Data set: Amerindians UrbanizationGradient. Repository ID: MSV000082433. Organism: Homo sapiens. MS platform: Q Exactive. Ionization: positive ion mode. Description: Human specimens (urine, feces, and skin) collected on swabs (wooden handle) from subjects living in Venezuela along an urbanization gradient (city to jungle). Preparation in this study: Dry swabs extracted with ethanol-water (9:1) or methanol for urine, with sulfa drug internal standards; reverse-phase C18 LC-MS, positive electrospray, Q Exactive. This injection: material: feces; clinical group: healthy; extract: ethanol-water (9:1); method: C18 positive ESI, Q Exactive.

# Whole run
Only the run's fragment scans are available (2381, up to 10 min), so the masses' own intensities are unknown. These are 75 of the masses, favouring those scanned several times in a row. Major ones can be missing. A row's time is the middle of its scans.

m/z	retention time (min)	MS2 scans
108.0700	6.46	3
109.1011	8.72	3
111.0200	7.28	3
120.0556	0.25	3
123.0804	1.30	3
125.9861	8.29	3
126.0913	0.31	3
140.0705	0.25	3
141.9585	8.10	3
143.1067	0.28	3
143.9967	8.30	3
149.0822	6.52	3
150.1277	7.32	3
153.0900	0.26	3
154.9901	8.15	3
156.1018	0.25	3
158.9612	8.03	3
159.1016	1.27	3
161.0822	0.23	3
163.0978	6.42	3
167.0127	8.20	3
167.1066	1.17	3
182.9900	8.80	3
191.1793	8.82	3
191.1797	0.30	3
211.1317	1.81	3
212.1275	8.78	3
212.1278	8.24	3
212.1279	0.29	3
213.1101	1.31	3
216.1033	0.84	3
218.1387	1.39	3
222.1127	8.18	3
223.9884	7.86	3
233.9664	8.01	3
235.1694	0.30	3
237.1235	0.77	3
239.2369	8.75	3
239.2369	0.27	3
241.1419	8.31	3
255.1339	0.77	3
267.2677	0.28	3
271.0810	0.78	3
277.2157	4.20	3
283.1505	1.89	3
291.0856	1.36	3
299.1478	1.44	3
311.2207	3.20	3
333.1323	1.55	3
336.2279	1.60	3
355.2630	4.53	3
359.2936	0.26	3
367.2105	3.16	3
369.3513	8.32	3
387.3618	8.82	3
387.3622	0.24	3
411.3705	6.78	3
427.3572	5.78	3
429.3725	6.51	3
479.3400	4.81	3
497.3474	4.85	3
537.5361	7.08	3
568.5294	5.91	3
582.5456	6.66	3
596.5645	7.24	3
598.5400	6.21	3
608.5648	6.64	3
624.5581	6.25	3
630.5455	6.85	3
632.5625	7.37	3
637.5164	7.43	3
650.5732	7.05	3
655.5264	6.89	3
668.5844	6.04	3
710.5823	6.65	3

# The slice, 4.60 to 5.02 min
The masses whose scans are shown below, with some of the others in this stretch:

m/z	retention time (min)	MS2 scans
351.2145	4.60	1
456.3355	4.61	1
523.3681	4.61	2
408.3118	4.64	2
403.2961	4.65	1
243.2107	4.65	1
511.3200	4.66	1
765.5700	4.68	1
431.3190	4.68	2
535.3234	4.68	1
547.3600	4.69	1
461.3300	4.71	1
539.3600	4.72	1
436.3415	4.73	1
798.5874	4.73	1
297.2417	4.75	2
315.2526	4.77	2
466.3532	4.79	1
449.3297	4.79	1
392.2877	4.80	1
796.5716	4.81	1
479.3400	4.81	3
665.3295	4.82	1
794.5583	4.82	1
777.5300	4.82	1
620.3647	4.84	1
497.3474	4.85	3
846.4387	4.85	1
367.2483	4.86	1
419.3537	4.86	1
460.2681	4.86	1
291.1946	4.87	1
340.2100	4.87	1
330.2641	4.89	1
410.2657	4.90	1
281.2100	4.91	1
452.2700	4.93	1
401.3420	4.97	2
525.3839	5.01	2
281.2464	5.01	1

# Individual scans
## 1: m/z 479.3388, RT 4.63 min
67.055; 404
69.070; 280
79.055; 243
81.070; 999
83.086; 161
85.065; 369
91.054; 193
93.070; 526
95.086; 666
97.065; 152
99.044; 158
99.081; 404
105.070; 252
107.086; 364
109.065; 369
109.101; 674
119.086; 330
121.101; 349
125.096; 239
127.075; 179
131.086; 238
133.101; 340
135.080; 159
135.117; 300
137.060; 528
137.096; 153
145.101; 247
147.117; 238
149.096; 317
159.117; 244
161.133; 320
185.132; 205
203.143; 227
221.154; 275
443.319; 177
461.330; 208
Likely formula C28H46O6 ([M+H]+, ion C28H47O6+).
Peak formulas, by exact mass: 443.319 C28H43O4+ loss of 2 H2O; 221.154 C14H21O2+; 203.143 C14H19O+; 185.132 C14H17+; 161.133 C12H17+; 159.117 C12H15+; 149.096 C10H13O+; 147.117 C11H15+; 145.101 C11H13+; 137.096 C9H13O+; 137.060 C8H9O2+; 135.080 C9H11O+; 131.086 C10H11+; 127.075 C7H11O2+; 125.096 C8H13O+; 119.086 C9H11+; 109.101 C8H13+; 109.065 C7H9O+; 107.086 C8H11+; 105.070 C8H9+; 99.081 C6H11O+; 99.044 C5H7O2+; 97.065 C6H9O+; 95.086 C7H11+; 93.070 C7H9+; 91.054 C7H7+; 85.065 C5H9O+; 83.086 C6H11+; 81.070 C6H9+; 79.055 C6H7+; 69.070 C5H9+; 67.055 C5H7+

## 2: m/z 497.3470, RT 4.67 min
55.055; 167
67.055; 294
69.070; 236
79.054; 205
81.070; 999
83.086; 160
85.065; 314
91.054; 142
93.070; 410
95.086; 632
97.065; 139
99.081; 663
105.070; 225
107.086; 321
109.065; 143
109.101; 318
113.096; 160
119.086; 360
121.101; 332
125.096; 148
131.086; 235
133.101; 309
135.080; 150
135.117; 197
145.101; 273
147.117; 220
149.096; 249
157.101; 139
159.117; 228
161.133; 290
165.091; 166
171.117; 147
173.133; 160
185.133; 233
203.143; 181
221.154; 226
Tentative composition C28H49O7+. Another ion of the same compound would help confirm this.
Peak formulas, by exact mass: 221.154 C14H21O2+; 203.143 C14H19O+; 185.133 C14H17+; 173.133 C13H17+; 171.117 C13H15+; 165.091 C10H13O2+; 161.133 C12H17+; 159.117 C12H15+; 157.101 C12H13+; 149.096 C10H13O+; 147.117 C11H15+; 145.101 C11H13+; 135.080 C9H11O+; 131.086 C10H11+; 125.096 C8H13O+; 119.086 C9H11+; 113.096 C7H13O+; 109.101 C8H13+; 109.065 C7H9O+; 107.086 C8H11+; 105.070 C8H9+; 99.081 C6H11O+; 97.065 C6H9O+; 95.086 C7H11+; 93.070 C7H9+; 91.054 C7H7+; 85.065 C5H9O+; 83.086 C6H11+; 81.070 C6H9+; 79.054 C6H7+; 69.070 C5H9+; 67.055 C5H7+; 55.055 C4H7+

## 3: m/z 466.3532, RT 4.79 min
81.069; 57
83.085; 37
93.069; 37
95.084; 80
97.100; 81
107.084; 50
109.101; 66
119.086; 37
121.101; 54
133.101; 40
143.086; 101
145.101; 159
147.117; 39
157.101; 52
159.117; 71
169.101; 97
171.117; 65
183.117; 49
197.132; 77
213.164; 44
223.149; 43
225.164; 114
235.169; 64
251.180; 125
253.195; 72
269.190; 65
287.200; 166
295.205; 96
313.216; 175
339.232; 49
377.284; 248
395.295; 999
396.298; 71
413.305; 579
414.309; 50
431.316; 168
Composition C27H48NO5+; not identified further. Likely class: Steroids and steroid derivatives.
Peak formulas, by exact mass: 431.316 C27H43O4+ loss of H2O + NH3; 413.305 C27H41O3+ loss of 2 H2O + NH3; 395.295 C27H39O2+; 377.284 C27H37O+; 253.195 C19H25+; 251.180 C19H23+; 235.169 C15H23O2+; 225.164 C17H21+; 223.149 C17H19+; 213.164 C16H21+; 197.132 C15H17+; 183.117 C14H15+; 171.117 C13H15+; 169.101 C13H13+; 159.117 C12H15+; 157.101 C12H13+; 145.101 C11H13+; 143.086 C11H11+; 109.101 C8H13+; 81.069 C6H9+

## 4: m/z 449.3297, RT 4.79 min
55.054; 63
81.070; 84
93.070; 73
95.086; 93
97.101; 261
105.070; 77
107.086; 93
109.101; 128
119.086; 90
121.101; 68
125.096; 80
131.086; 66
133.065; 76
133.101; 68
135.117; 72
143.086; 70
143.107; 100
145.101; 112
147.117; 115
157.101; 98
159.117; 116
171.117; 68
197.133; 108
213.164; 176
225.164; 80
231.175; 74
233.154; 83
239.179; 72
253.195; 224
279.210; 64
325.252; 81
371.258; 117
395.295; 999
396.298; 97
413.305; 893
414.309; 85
Composition C27H45O5+; not identified further. Likely class: Steroids and steroid derivatives.
Peak formulas, by exact mass: 413.305 C27H41O3+ loss of 2 H2O; 395.295 C27H39O2+ loss of 3 H2O; 371.258 C24H35O3+; 239.179 C18H23+; 233.154 C15H21O2+; 231.175 C16H23O+; 225.164 C17H21+; 213.164 C16H21+; 197.133 C15H17+; 171.117 C13H15+; 159.117 C12H15+; 157.101 C12H13+; 147.117 C11H15+; 145.101 C11H13+; 143.107 C8H15O2+; 143.086 C11H11+; 133.065 C9H9O+; 131.086 C10H11+; 125.096 C8H13O+; 119.086 C9H11+; 109.101 C8H13+; 107.086 C8H11+; 105.070 C8H9+; 97.101 C7H13+; 95.086 C7H11+; 93.070 C7H9+; 81.070 C6H9+; 55.054 C4H7+

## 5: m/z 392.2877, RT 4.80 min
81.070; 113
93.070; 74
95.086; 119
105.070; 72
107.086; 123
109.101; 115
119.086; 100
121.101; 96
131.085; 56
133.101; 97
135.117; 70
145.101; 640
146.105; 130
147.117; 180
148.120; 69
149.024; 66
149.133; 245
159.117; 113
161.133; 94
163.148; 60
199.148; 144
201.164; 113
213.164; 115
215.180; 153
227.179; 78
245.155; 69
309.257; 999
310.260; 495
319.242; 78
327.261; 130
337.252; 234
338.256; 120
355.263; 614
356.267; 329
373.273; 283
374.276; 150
Likely 12-Ketolithocholic acid, CC(CCC(=O)O)C1CCC2C3CCC4CC(O)CCC4(C)C3CC(=O)C12C or a close isomer (C24H38O4, [M+H]+). Likely class: Steroids and steroid derivatives. The selected precursor is its M+1 isotope peak.

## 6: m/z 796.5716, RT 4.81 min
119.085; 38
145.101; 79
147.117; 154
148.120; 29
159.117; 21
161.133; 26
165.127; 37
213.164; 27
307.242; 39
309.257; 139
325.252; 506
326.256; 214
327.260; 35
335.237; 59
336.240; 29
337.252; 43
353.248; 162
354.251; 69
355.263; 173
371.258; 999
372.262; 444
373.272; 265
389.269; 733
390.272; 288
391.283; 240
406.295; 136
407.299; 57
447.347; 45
Tentative composition C48H78NO8+.
Peak formulas, by exact mass: 447.347 C28H47O4+; 406.295 C24H40NO4+; 391.283 C24H39O4+; 389.269 C24H37O4+; 373.272 C24H37O3+; 371.258 C24H35O3+; 355.263 C24H35O2+; 353.248 C24H33O2+; 337.252 C24H33O+; 335.237 C24H31O+; 325.252 C23H33O+; 309.257 C23H33+; 147.117 C11H15+; 145.101 C11H13+
Possible structures for C48H74O8 [M+NH4]+ (probability): CC(CCC(=O)O)C1CCC2C3CCC4CC(OC(=O)CCC(C)C5CCC6C7C(O)CC8CC(O)CCC8(C)C7CC(=O)C56C)CCC4(C)C3CC(=O)C12C (in silico): 0.13; other: 0.87

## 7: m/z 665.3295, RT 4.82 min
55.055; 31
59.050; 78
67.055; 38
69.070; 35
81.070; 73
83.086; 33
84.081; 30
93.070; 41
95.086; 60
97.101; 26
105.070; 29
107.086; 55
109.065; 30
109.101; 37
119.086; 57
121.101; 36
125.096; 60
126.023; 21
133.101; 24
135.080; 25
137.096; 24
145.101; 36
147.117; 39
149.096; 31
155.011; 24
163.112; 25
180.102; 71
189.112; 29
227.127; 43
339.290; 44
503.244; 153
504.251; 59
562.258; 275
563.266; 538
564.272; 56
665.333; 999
By mass alone: 147.117 C11H15+, 145.101 C11H13+, 119.086 C9H11+, 109.101 C8H13+, 107.086 C8H11+, 105.070 C8H9+, 95.086 C7H11+, 93.070 C7H9+, 84.081 C5H10N+, 83.086 C6H11+, 81.070 C6H9+, 69.070 C5H9+, 67.055 C5H7+, 59.050 C3H7O+, 55.055 C4H7+. Ranked ion formulas (unconfirmed): C38H49O10+ 0.13. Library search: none.

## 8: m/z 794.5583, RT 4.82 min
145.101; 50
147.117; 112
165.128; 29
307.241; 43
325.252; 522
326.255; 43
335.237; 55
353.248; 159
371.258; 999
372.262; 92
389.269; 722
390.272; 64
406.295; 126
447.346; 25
Tentative composition C48H76NO8+. Another ion of the same compound would help confirm this.
Peak formulas, by exact mass: 406.295 C24H40NO4+; 389.269 C24H37O4+; 371.258 C24H35O3+; 353.248 C24H33O2+; 335.237 C24H31O+; 325.252 C23H33O+; 307.241 C23H31+; 147.117 C11H15+; 145.101 C11H13+

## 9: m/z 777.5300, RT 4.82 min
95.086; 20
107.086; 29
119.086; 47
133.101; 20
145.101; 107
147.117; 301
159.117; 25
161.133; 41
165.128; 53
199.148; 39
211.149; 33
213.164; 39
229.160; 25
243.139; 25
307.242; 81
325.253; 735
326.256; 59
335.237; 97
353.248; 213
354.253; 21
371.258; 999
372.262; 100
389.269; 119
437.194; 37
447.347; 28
Tentative composition C48H73O8+.
Peak formulas, by exact mass: 389.269 C24H37O4+; 371.258 C24H35O3+; 353.248 C24H33O2+; 335.237 C24H31O+; 325.253 C23H33O+; 307.242 C23H31+; 165.128 C11H17O+; 161.133 C12H17+; 147.117 C11H15+; 145.101 C11H13+; 119.086 C9H11+

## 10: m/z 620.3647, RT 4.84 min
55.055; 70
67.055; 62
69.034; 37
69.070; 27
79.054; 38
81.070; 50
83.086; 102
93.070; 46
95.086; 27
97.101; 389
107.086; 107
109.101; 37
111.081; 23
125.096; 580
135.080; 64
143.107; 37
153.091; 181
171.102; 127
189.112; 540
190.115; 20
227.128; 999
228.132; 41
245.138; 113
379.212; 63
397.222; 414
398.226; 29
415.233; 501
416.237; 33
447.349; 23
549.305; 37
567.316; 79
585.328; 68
Tentative composition C30H54NO12+.
Peak formulas, by exact mass: 585.328 C30H49O11+ loss of H2O + NH3; 567.316 C30H47O10+ loss of 2 H2O + NH3; 415.233 C21H35O8+; 397.222 C21H33O7+; 245.138 C12H21O5+; 227.128 C12H19O4+; 189.112 C9H17O4+; 171.102 C9H15O3+; 153.091 C9H13O2+; 135.080 C9H11O+; 125.096 C8H13O+; 107.086 C8H11+; 97.101 C7H13+; 93.070 C7H9+; 83.086 C6H11+; 81.070 C6H9+; 67.055 C5H7+; 55.055 C4H7+

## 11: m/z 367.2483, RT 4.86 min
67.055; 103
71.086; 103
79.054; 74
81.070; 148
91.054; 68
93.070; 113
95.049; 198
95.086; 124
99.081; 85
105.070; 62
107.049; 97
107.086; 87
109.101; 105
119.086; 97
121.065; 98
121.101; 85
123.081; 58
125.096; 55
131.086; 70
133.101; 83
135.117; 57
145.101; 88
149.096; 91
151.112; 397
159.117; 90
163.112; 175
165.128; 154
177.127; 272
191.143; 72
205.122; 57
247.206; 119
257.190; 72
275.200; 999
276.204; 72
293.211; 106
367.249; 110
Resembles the [M+H-H2O]+ spectrum of FA 18:2;O3 (m/z 311.2217); the precursor differs by +C3H4O. Ion formula C21H35O5+. The link is tentative.
Peak formulas, by exact mass: 367.249 C21H35O5+ precursor; 293.211 C18H29O3+ loss of C3H6O2; 275.200 C18H27O2+ loss of C3H8O3; 257.190 C18H25O+; 205.122 C13H17O2+; 191.143 C13H19O+; 177.127 C12H17O+; 165.128 C11H17O+; 163.112 C11H15O+; 159.117 C12H15+; 151.112 C10H15O+; 149.096 C10H13O+; 145.101 C11H13+; 131.086 C10H11+; 125.096 C8H13O+; 123.081 C8H11O+; 119.086 C9H11+; 109.101 C8H13+; 107.086 C8H11+; 105.070 C8H9+; 95.086 C7H11+; 95.049 C6H7O+; 93.070 C7H9+; 91.054 C7H7+; 81.070 C6H9+; 79.054 C6H7+; 67.055 C5H7+

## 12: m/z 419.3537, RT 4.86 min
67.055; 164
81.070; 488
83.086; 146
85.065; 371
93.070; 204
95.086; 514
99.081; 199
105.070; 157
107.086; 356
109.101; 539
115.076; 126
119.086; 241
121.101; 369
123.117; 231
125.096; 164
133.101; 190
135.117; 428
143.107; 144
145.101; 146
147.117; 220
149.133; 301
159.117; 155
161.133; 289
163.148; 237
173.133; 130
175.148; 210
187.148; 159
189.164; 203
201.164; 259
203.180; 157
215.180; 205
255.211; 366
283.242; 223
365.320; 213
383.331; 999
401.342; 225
Composition C27H47O3+; not identified further. Likely class: Steroids and steroid derivatives.
Peak formulas, by exact mass: 401.342 C27H45O2+ loss of H2O; 383.331 C27H43O+ loss of 2 H2O; 365.320 C27H41+ loss of 3 H2O; 215.180 C16H23+; 203.180 C15H23+; 201.164 C15H21+; 189.164 C14H21+; 187.148 C14H19+; 175.148 C13H19+; 173.133 C13H17+; 163.148 C12H19+; 161.133 C12H17+; 159.117 C12H15+; 149.133 C11H17+; 147.117 C11H15+; 145.101 C11H13+; 143.107 C8H15O2+; 125.096 C8H13O+; 123.117 C9H15+; 119.086 C9H11+; 115.076 C6H11O2+; 109.101 C8H13+; 107.086 C8H11+; 105.070 C8H9+; 99.081 C6H11O+; 95.086 C7H11+; 93.070 C7H9+; 85.065 C5H9O+; 83.086 C6H11+; 81.070 C6H9+; 67.055 C5H7+

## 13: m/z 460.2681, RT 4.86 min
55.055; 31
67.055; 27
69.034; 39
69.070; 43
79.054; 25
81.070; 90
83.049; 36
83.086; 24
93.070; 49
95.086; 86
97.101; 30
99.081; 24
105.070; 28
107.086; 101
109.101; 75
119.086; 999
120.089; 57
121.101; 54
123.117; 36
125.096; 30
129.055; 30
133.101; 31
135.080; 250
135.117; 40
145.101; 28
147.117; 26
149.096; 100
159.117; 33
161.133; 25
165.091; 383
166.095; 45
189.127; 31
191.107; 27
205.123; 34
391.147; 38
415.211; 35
By mass alone: 119.086 C9H11+, 109.101 C8H13+, 107.086 C8H11+, 95.086 C7H11+, 81.070 C6H9+. Ranked ion formulas (unconfirmed): C26H38NO6+ 0.45. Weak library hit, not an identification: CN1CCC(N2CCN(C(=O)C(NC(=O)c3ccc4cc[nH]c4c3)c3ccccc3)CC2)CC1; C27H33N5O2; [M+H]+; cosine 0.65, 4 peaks. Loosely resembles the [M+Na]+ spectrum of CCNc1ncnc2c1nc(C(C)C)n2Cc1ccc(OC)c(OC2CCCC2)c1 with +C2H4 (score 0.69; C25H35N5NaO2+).

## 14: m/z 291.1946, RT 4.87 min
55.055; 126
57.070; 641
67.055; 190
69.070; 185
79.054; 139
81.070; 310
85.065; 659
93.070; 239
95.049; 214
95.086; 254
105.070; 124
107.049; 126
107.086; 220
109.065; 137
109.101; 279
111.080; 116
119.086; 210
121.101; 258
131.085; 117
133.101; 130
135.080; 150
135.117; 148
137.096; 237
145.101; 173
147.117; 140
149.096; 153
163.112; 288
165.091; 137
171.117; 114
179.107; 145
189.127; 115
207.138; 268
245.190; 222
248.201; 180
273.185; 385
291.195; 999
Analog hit: FA 18:4 | [M+H]+ | delta +13.9793 | +O -H2. Ion C18H27O3+, neutral C18H26O3. The scaffold is a hypothesis.
Peak formulas, by exact mass: 291.195 C18H27O3+ precursor; 273.185 C18H25O2+ loss of H2O; 207.138 C13H19O2+ loss of C5H8O; 189.127 C13H17O+; 179.107 C11H15O2+; 171.117 C13H15+; 165.091 C10H13O2+; 163.112 C11H15O+; 149.096 C10H13O+; 147.117 C11H15+; 145.101 C11H13+; 137.096 C9H13O+; 135.080 C9H11O+; 131.085 C10H11+; 119.086 C9H11+; 111.080 C7H11O+; 109.101 C8H13+; 109.065 C7H9O+; 107.086 C8H11+; 107.049 C7H7O+; 105.070 C8H9+; 95.086 C7H11+; 95.049 C6H7O+; 93.070 C7H9+; 85.065 C5H9O+; 81.070 C6H9+; 79.054 C6H7+; 69.070 C5H9+; 67.055 C5H7+; 57.070 C4H9+; 55.055 C4H7+

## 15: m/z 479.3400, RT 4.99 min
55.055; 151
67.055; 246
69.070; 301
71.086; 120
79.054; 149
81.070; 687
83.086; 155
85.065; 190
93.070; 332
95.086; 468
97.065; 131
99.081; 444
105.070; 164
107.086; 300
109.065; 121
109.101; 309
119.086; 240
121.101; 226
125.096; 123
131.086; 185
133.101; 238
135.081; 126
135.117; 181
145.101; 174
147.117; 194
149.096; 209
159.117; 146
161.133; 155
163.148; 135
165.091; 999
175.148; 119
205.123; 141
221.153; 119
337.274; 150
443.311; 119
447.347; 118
Likely formula C28H46O6 ([M+H]+, ion C28H47O6+).
Peak formulas, by exact mass: 337.274 C21H37O3+; 221.153 C14H21O2+; 205.123 C13H17O2+; 175.148 C13H19+; 165.091 C10H13O2+; 163.148 C12H19+; 161.133 C12H17+; 159.117 C12H15+; 149.096 C10H13O+; 147.117 C11H15+; 145.101 C11H13+; 135.081 C9H11O+; 131.086 C10H11+; 125.096 C8H13O+; 119.086 C9H11+; 109.101 C8H13+; 109.065 C7H9O+; 107.086 C8H11+; 105.070 C8H9+; 99.081 C6H11O+; 97.065 C6H9O+; 95.086 C7H11+; 93.070 C7H9+; 85.065 C5H9O+; 83.086 C6H11+; 81.070 C6H9+; 79.054 C6H7+; 71.086 C5H11+; 69.070 C5H9+; 67.055 C5H7+; 55.055 C4H7+

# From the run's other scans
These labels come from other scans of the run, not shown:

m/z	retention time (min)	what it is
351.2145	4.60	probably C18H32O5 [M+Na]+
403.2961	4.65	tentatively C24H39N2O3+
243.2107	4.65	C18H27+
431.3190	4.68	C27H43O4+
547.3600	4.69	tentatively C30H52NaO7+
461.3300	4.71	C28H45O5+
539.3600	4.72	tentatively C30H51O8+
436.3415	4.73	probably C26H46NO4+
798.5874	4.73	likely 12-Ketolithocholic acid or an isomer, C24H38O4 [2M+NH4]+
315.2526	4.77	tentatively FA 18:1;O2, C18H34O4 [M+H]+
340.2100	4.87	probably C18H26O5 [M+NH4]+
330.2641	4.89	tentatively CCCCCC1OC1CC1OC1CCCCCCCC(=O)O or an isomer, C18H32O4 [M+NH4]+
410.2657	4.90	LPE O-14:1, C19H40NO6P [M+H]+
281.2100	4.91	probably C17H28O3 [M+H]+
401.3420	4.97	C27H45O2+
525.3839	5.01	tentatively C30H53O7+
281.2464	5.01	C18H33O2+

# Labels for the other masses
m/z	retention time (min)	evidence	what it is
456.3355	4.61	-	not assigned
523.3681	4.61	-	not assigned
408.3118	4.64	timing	probably [M+NH4]+ of the molecule that gives 798.5874 (likely 12-Ketolithocholic acid or an isomer)
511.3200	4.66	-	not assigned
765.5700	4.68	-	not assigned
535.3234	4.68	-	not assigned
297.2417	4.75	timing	probably [M+H-H2O]+ of the molecule that gives 315.2526 (tentatively FA 18:1;O2)
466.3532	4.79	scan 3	C27H48NO5+
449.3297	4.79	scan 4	C27H45O5+
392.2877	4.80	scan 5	perhaps an isotope peak of C24H39O4+
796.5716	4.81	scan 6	tentatively C48H78NO8+
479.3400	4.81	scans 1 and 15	probably C28H46O6 [M+H]+
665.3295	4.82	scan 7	not assigned
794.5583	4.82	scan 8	tentatively C48H76NO8+
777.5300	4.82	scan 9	tentatively C48H73O8+
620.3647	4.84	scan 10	tentatively C30H54NO12+
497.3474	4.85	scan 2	tentatively C28H49O7+
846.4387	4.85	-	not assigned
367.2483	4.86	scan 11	C21H35O5+
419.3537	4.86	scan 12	C27H47O3+
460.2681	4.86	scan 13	not assigned
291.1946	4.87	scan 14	probably C18H26O3 [M+H]+
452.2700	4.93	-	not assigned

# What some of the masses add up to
- At 4.73 min, 2 masses probably come from one molecule, likely 12-Ketolithocholic acid or an isomer (C24H38O4): 798.5874 [2M+NH4]+ and 408.3118 [M+NH4]+.
- At 4.77 min, 2 masses probably come from one molecule, tentatively FA 18:1;O2 (C18H34O4): 315.2526 [M+H]+ and 297.2417 [M+H-H2O]+.